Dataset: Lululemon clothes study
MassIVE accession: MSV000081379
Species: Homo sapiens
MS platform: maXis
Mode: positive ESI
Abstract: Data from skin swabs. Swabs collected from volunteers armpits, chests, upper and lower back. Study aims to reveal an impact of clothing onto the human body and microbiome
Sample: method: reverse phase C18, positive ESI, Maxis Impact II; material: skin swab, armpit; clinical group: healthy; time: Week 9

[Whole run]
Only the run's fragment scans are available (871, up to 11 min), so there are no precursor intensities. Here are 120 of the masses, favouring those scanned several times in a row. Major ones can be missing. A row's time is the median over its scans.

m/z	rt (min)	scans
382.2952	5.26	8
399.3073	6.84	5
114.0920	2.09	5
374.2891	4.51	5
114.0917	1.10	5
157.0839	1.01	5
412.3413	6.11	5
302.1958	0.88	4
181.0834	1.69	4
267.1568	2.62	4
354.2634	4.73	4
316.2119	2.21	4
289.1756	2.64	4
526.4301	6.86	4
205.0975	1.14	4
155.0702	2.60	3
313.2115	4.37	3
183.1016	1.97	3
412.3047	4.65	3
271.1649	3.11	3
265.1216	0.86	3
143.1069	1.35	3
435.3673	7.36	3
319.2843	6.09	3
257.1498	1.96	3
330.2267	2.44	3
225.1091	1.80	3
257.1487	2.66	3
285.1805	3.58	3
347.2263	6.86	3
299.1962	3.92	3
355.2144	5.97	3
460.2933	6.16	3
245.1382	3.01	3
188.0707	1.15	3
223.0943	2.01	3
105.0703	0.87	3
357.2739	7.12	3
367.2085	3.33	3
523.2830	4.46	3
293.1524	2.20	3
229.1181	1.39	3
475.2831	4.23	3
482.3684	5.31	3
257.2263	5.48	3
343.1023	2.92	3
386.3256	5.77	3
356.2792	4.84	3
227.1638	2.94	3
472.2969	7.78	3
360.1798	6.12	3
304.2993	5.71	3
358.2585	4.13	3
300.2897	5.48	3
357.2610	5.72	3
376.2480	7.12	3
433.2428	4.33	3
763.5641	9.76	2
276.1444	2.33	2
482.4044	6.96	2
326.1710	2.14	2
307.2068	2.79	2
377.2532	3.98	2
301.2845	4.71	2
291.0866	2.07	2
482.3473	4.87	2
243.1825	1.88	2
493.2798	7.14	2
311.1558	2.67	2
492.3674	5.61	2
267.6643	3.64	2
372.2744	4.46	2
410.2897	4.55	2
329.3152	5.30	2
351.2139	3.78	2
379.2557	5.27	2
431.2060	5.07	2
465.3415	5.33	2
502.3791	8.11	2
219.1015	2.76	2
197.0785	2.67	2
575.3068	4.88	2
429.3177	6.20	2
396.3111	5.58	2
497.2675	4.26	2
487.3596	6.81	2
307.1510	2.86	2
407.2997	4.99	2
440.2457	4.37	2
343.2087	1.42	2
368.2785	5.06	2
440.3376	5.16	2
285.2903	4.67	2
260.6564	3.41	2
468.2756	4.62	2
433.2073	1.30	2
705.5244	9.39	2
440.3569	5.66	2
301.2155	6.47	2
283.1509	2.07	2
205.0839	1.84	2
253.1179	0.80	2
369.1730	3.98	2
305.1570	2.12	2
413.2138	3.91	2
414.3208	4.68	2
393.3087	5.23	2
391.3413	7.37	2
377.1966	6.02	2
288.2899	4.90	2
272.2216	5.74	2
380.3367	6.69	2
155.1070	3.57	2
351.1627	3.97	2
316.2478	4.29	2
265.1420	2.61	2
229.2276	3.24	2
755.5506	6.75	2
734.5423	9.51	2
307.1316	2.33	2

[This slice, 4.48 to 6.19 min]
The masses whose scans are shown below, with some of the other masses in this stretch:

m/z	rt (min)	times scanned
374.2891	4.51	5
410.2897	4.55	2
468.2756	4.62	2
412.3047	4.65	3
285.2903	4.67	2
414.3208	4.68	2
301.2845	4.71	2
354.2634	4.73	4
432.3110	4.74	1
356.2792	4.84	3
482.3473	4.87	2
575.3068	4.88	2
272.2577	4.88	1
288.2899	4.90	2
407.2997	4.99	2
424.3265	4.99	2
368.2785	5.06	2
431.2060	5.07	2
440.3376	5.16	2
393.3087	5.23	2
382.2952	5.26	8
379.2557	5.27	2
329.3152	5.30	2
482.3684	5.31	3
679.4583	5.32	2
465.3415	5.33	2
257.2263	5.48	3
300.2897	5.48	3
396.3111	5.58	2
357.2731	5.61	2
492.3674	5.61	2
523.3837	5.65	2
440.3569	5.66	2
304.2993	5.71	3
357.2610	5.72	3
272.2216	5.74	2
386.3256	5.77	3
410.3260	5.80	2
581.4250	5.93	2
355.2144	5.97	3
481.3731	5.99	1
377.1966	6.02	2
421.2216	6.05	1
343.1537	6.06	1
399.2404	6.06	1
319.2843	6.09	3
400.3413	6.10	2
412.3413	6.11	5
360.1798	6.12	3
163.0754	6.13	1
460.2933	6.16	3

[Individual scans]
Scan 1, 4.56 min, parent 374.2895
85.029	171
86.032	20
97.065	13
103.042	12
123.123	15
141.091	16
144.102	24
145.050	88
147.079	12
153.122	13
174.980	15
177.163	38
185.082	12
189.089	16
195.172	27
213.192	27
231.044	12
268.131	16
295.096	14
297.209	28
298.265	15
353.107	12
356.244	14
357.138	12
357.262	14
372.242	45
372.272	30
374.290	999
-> [M+H]+ of CAR 13:0;O, C20H39NO5 (rule-based lipid annotation).
Annotated peaks:
85.029 C4H5O2+
97.065 C6H9O+
141.091 C8H13O2+
144.102 C7H14NO2+
145.050 C6H9O4+
147.079 C10H11O+
177.163 C13H21+
185.082 C9H13O4+
297.209 C17H29O4+
357.262 C20H37O5+ loss of NH3
374.290 C20H40NO5+ (precursor)

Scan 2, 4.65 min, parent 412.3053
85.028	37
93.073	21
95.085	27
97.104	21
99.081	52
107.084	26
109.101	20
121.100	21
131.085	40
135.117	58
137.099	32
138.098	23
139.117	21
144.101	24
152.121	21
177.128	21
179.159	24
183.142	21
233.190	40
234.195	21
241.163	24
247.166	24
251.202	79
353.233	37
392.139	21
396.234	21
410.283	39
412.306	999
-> acylcarnitine; CAR 16:2;O; C23H41NO5; [M+H]+. The places of the oxygens and of any double bond are not determined.
Annotated peaks:
85.028 C4H5O2+
95.085 C7H11+
99.081 C6H11O+
107.084 C8H11+
109.101 C8H13+
121.100 C9H13+
131.085 C10H11+
135.117 C10H15+
144.101 C7H14NO2+
177.128 C12H17O+
233.190 C16H25O+
251.202 C16H27O2+
353.233 C20H33O5+ loss of C3H9N
412.306 C23H42NO5+ (precursor)

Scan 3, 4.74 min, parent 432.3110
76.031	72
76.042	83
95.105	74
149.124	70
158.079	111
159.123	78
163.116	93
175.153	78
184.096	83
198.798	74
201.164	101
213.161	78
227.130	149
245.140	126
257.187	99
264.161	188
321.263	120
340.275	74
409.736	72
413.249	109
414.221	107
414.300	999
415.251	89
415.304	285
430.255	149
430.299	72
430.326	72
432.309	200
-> Ion formula C26H42NO4+; adduct and structure open. Estimated probability 0.98.
Annotated peaks:
184.096 C9H14NO3+
201.164 C15H21+
227.130 C12H19O4+
257.187 C18H25O+
264.161 C15H22NO3+
414.300 C26H40NO3+ loss of H2O
432.309 C26H42NO4+ (precursor)

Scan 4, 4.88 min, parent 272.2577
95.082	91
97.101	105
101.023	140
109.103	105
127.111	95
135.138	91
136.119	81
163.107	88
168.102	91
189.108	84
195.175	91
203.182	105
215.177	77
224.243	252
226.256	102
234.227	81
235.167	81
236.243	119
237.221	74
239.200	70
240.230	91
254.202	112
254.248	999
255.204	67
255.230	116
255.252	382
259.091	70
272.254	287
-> Ion formula C16H34NO2+; adduct and structure open. Estimated probability 0.98.
Annotated peaks:
97.101 C7H13+
109.103 C8H13+
127.111 C8H15O+
195.175 C13H23O+
237.221 C16H29O+ loss of H2O + NH3
240.230 C15H30NO+ loss of CH4O
254.248 C16H32NO+ loss of H2O
255.230 C16H31O2+ loss of NH3

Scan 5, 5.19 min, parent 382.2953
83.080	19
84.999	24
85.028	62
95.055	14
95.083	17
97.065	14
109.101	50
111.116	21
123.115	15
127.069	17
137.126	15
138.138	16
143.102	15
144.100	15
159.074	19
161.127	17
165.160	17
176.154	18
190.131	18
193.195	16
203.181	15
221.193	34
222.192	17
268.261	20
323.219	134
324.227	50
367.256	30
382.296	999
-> Level 3: CAR 15:2 | C22H39NO4 | [M+H]+.
Annotated peaks:
85.028 C4H5O2+
97.065 C6H9O+
109.101 C8H13+
111.116 C8H15+
123.115 C9H15+
193.195 C14H25+
203.181 C15H23+
268.261 C17H34NO+
323.219 C19H31O4+ loss of C3H9N
382.296 C22H40NO4+ (precursor)

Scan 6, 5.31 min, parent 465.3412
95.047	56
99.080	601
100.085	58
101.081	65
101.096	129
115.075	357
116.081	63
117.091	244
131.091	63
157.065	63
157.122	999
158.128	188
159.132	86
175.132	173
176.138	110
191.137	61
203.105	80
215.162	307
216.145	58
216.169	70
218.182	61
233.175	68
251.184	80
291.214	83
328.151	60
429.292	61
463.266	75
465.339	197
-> Ion formula C24H49O8+; adduct and structure open. Estimated probability 0.98.
Annotated peaks:
99.080 C6H11O+
101.096 C6H13O+
115.075 C6H11O2+
117.091 C6H13O2+
157.065 C11H9O+
157.122 C9H17O2+
175.132 C9H19O3+
203.105 C13H15O2+
233.175 C12H25O4+
251.184 C12H27O5+
291.214 C15H31O5+
465.339 C24H49O8+ (precursor)

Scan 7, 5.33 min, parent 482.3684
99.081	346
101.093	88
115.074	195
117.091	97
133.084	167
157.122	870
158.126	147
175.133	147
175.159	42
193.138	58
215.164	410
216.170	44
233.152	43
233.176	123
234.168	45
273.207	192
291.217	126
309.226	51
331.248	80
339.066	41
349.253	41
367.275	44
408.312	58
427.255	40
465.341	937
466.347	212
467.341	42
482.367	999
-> Likely formula C24H48O8 ([M+NH4]+, ion C24H52NO8+). Estimated probability 0.95.
Possible structures for C24H48O8 [M+NH4]+ (probability):
CCC(C)(C)C(=O)OCCCOCCCOCCCOCCCOCCCOCCCO (0.10)
C=CCOCC(C)OCC(C)OCC(C)OCC(C)OCC(C)OCC(C)OCC(C)O (in silico) (0.09)
not listed (0.81)
Annotated peaks:
99.081 C6H11O+
115.074 C6H11O2+
117.091 C6H13O2+
133.084 C6H13O3+
157.122 C9H17O2+
175.133 C9H19O3+
215.164 C12H23O3+
233.152 C15H21O2+
233.176 C12H25O4+
234.168 C11H24NO4+
291.217 C15H31O5+
309.226 C15H33O6+
465.341 C24H49O8+ loss of NH3
482.367 C24H52NO8+ (precursor)

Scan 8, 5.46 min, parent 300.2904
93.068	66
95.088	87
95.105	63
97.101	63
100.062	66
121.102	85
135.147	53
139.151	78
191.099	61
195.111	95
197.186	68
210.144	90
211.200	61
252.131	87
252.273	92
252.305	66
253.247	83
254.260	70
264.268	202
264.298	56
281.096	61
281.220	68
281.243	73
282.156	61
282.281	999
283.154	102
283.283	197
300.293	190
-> Ion formula C18H38NO2+; adduct and structure open. Estimated probability 0.99.
Annotated peaks:
93.068 C7H9+
97.101 C7H13+
121.102 C9H13+
264.268 C18H34N+ loss of 2 H2O
282.281 C18H36NO+ loss of H2O
300.293 C18H38NO2+ (precursor)

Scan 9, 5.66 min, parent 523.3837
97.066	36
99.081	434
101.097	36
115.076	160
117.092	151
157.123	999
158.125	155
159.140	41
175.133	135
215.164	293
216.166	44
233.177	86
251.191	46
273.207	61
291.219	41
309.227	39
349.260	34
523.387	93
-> Likely formula C27H54O9 ([M+H]+, ion C27H55O9+). Estimated probability 0.95. Likely class: Organooxygen compounds.
Possible structures for C27H54O9 [M+H]+ (probability):
C=CCOCC(C)OCC(C)OCC(C)OCC(C)OCC(C)OCC(C)OCC(C)OCC(C)O (in silico) (0.14)
C=CCOC(C)COC(C)COC(C)COC(C)COC(C)COC(C)COC(C)COC(C)CO (in silico) (0.04)
not listed (0.82)
Annotated peaks:
99.081 C6H11O+
115.076 C6H11O2+
117.092 C6H13O2+
157.123 C9H17O2+
159.140 C9H19O2+
175.133 C9H19O3+
215.164 C12H23O3+
233.177 C12H25O4+
273.207 C15H29O4+
291.219 C15H31O5+
523.387 C27H55O9+ (precursor)

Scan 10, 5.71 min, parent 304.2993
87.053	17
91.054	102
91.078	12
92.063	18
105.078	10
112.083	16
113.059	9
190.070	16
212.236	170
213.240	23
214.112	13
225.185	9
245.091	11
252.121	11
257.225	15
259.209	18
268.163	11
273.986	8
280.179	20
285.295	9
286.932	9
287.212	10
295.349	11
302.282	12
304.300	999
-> Ion formula C21H38N+; adduct and structure open. Estimated probability 0.99. Likely class: Benzene and substituted derivatives.
Annotated peaks:
91.054 C7H7+
212.236 C14H30N+ loss of C7H8
304.300 C21H38N+ (precursor)

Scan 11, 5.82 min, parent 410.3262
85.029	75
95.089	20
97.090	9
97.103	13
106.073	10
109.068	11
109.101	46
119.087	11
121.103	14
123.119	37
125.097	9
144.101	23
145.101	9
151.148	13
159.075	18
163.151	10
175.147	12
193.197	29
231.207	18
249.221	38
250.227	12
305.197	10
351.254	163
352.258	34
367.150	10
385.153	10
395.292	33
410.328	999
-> CAR 17:2, C24H43NO4, [M+H]+; acylcarnitine by its class-specific fragments.
Annotated peaks:
85.029 C4H5O2+
97.103 C7H13+
109.101 C8H13+
119.087 C9H11+
121.103 C9H13+
123.119 C9H15+
125.097 C8H13O+
144.101 C7H14NO2+
145.101 C11H13+
151.148 C11H19+
175.147 C13H19+
193.197 C14H25+
249.221 C17H29O+
351.254 C21H35O4+ loss of C3H9N
410.328 C24H44NO4+ (precursor)

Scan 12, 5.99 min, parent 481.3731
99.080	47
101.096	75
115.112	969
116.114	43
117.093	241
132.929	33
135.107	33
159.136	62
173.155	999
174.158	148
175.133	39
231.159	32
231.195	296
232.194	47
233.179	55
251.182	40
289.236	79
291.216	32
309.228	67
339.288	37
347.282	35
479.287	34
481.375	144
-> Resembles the [M+H]+ spectrum of PPG (7) (CC(O)COC(C)COC(C)COC(C)COC(C)COC(C)COC(C)CO, m/z 425.3109); the precursor differs by +C4H8. So [M+H]+ of C25H52O8. The formula is firmer than the structure.
Annotated peaks:
99.080 C6H11O+
101.096 C6H13O+
115.112 C7H15O+
117.093 C6H13O2+
173.155 C10H21O2+
175.133 C9H19O3+
231.195 C13H27O3+
289.236 C16H33O4+
291.216 C15H31O5+
347.282 C19H39O5+
481.375 C25H53O8+ (precursor)

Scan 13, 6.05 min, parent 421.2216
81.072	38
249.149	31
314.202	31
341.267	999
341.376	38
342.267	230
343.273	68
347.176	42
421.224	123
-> [M+Na]+ of C18H38O7S; a weak lead is 2-[2-(2-dodecoxyethoxy)ethoxy]ethyl hydrogen sulfate, CCCCCCCCCCCCOCCOCCOCCOS(=O)(=O)O or something close to it. Estimated probability 0.52. Likely class: Organic sulfuric acids and derivatives.
Annotated peaks:
341.267 C18H38NaO4+ loss of SO3
421.224 C18H38NaO7S+ (precursor)

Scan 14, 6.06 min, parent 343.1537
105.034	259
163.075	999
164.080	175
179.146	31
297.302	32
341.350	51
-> [M+H]+ of C20H22O5; a weak lead is Di(propylene glycol) dibenzoate, CC(COCC(C)OC(=O)c1ccccc1)OC(=O)c1ccccc1 or something close to it. This scan alone may not settle the call. Estimated probability 0.68.
Possible structures for C20H22O5 [M+H]+ (probability):
Di(propylene glycol) dibenzoate, CC(COCC(C)OC(=O)c1ccccc1)OC(=O)c1ccccc1 (0.29)
2-(2-benzoyloxypropoxy)propyl benzoate, CC(COC(=O)c1ccccc1)OCC(C)OC(=O)c1ccccc1 (0.17)
3-(3-benzoyloxypropoxy)propyl benzoate, O=C(OCCCOCCCOC(=O)c1ccccc1)c1ccccc1 (0.07)
3-(2-benzoyloxypropoxy)propyl benzoate, CC(COCCCOC(=O)c1ccccc1)OC(=O)c1ccccc1 (0.05)
not listed (0.42)
Annotated peaks:
105.034 C7H5O+
163.075 C10H11O2+

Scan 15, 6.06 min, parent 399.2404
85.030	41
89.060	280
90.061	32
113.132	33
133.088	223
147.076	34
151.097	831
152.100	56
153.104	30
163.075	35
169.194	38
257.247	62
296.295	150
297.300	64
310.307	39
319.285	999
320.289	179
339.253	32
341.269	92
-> Comes out with scan 13, and together they fit one molecule, C18H38O7S, as [M+Na]+ there and [M+H]+ here. [M+H]+ of C18H38O7S; a weak lead is 2-[2-(2-dodecoxyethoxy)ethoxy]ethyl hydrogen sulfate, CCCCCCCCCCCCOCCOCCOCCOS(=O)(=O)O or something close to it. Estimated probability 0.53. Likely class: Organic sulfuric acids and derivatives.
Annotated peaks:
85.030 C4H5O2+
89.060 C4H9O2+
133.088 C6H13O3+
151.097 C6H15O4+
257.247 C16H33O2+
319.285 C18H39O4+ loss of SO3

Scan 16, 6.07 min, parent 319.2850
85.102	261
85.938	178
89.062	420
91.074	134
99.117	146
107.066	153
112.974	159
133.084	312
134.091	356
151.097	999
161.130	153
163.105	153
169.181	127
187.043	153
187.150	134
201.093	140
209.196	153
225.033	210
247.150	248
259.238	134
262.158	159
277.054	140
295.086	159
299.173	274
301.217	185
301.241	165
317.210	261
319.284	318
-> Tentative composition C18H39O4+. Some main peaks are unassigned, so the spectrum may be mixed.

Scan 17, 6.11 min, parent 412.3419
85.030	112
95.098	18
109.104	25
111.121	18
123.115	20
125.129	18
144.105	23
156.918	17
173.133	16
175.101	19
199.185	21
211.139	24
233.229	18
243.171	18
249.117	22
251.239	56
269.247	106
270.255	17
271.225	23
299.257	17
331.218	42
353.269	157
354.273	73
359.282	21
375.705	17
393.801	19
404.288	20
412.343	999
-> Ion formula C24H46NO4+; adduct and structure open. Estimated probability 0.95. Likely class: Fatty Acyls.
Annotated peaks:
85.030 C4H5O2+
123.115 C9H15+
173.133 C13H17+
251.239 C17H31O+
269.247 C17H33O2+
271.225 C16H31O3+
299.257 C18H35O3+
353.269 C21H37O4+ loss of C3H9N
412.343 C24H46NO4+ (precursor)

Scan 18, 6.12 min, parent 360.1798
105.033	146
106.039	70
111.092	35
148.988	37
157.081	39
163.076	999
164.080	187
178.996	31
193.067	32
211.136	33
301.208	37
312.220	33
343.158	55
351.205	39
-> Comes out with scan 14, and together they fit one molecule, C20H22O5, as [M+H]+ there and [M+NH4]+ here. So this ion is probably C20H26NO5+.
Annotated peaks:
105.033 C7H5O+
163.076 C10H11O2+
343.158 C20H23O5+ loss of NH3

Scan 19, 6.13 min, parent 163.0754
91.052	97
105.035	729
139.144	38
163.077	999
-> Likely formula C10H10O2 ([M+H]+, ion C10H11O2+). Estimated probability 0.73.
Annotated peaks:
105.035 C7H5O+ loss of C3H6O
163.077 C10H11O2+ (precursor)

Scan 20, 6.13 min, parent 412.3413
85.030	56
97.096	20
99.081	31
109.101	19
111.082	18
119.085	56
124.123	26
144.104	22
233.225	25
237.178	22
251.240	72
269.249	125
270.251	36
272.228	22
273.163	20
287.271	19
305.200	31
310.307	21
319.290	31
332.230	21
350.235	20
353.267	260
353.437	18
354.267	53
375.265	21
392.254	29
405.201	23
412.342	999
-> Ion formula C24H46NO4+; adduct and structure open. Estimated probability 0.95. Likely class: Fatty Acyls.
Annotated peaks:
85.030 C4H5O2+
99.081 C6H11O+
109.101 C8H13+
111.082 C7H11O+
119.085 C9H11+
233.225 C17H29+
251.240 C17H31O+
269.249 C17H33O2+
287.271 C21H35+
353.267 C21H37O4+ loss of C3H9N
412.342 C24H46NO4+ (precursor)

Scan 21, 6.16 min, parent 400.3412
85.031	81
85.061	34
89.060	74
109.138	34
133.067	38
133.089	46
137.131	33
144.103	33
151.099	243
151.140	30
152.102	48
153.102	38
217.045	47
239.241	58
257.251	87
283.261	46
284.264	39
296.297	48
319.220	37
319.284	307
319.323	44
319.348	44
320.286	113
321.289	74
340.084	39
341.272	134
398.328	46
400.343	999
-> Tentative composition C23H46NO4+. Estimated probability 0.87. Likely class: Fatty Acyls.
Annotated peaks:
137.131 C10H17+
144.103 C7H14NO2+
283.261 C18H35O2+
296.297 C19H38NO+
319.284 C18H39O4+ loss of C5H7N
341.272 C20H37O4+ loss of C3H9N
400.343 C23H46NO4+ (precursor)

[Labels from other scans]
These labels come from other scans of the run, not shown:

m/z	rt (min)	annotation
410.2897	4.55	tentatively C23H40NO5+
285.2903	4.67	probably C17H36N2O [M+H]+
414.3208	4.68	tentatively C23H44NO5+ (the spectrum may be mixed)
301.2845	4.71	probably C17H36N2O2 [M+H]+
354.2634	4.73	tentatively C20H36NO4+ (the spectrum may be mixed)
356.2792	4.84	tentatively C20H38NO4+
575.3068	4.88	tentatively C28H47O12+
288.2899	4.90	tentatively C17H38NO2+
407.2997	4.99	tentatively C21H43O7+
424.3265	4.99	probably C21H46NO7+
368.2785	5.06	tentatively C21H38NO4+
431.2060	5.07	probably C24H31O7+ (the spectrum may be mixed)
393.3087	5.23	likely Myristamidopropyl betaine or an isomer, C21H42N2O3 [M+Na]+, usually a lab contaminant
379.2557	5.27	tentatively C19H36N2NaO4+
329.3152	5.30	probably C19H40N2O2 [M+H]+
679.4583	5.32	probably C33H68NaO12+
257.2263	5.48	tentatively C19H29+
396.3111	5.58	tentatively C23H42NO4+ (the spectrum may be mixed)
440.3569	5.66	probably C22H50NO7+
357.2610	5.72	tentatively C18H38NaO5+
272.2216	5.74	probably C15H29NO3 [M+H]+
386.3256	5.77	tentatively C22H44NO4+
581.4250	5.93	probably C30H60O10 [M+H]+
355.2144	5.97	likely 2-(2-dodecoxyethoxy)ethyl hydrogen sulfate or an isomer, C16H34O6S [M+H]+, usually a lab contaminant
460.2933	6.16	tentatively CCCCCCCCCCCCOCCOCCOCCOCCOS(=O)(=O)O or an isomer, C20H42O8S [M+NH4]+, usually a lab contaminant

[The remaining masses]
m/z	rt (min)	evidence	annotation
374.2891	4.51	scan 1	CAR 13:0;O, C20H39NO5 [M+H]+
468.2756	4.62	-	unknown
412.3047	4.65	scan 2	CAR 16:2;O, C23H41NO5 [M+H]+
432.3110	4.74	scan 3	C26H42NO4+
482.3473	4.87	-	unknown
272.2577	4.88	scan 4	C16H34NO2+
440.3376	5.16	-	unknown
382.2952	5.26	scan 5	CAR 15:2, C22H39NO4 [M+H]+
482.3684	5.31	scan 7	probably C24H48O8 [M+NH4]+
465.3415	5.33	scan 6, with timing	probably [M+H]+ of the molecule that gives 482.3684 (C24H48O8)
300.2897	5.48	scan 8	C18H38NO2+
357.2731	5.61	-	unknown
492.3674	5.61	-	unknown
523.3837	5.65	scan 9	probably C27H54O9 [M+H]+
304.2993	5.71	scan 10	C21H38N+
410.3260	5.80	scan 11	CAR 17:2, C24H43NO4 [M+H]+
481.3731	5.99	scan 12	probably C25H52O8 [M+H]+
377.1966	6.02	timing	probably [M+Na]+ of the molecule that gives 355.2144 (likely 2-(2-dodecoxyethoxy)ethyl hydrogen sulfate or an isomer), usually a lab contaminant
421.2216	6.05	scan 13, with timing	probably [M+Na]+ of the molecule that gives 399.2404 (C18H38O7S), usually a lab contaminant
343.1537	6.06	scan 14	tentatively Di(propylene glycol) dibenzoate or an isomer, C20H22O5 [M+H]+, usually a lab contaminant
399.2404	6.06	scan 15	tentatively 2-[2-(2-dodecoxyethoxy)ethoxy]ethyl hydrogen sulfate or an isomer, C18H38O7S [M+H]+, usually a lab contaminant
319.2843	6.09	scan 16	tentatively C18H39O4+ (the spectrum may be mixed)
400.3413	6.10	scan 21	tentatively C23H46NO4+
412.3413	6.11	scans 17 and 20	C24H46NO4+
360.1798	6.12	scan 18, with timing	probably [M+NH4]+ of the molecule that gives 343.1537 (tentatively Di(propylene glycol) dibenzoate or an isomer), usually a lab contaminant
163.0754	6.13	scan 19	probably C10H10O2 [M+H]+

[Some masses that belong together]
- At 5.31 min, 2 masses probably come from one molecule, C24H48O8: 482.3684 [M+NH4]+ and 465.3415 [M+H]+.
- At 5.97 min, 2 masses probably come from one molecule, likely 2-(2-dodecoxyethoxy)ethyl hydrogen sulfate or an isomer (C16H34O6S), usually a lab contaminant: 355.2144 [M+H]+ and 377.1966 [M+Na]+.
- At 6.06 min, 2 masses probably come from one molecule, tentatively Di(propylene glycol) dibenzoate or an isomer (C20H22O5), usually a lab contaminant: 343.1537 [M+H]+ and 360.1798 [M+NH4]+.
- At 6.06 min, 2 masses probably come from one molecule, tentatively 2-[2-(2-dodecoxyethoxy)ethoxy]ethyl hydrogen sulfate or an isomer (C18H38O7S), usually a lab contaminant: 399.2404 [M+H]+ and 421.2216 [M+Na]+.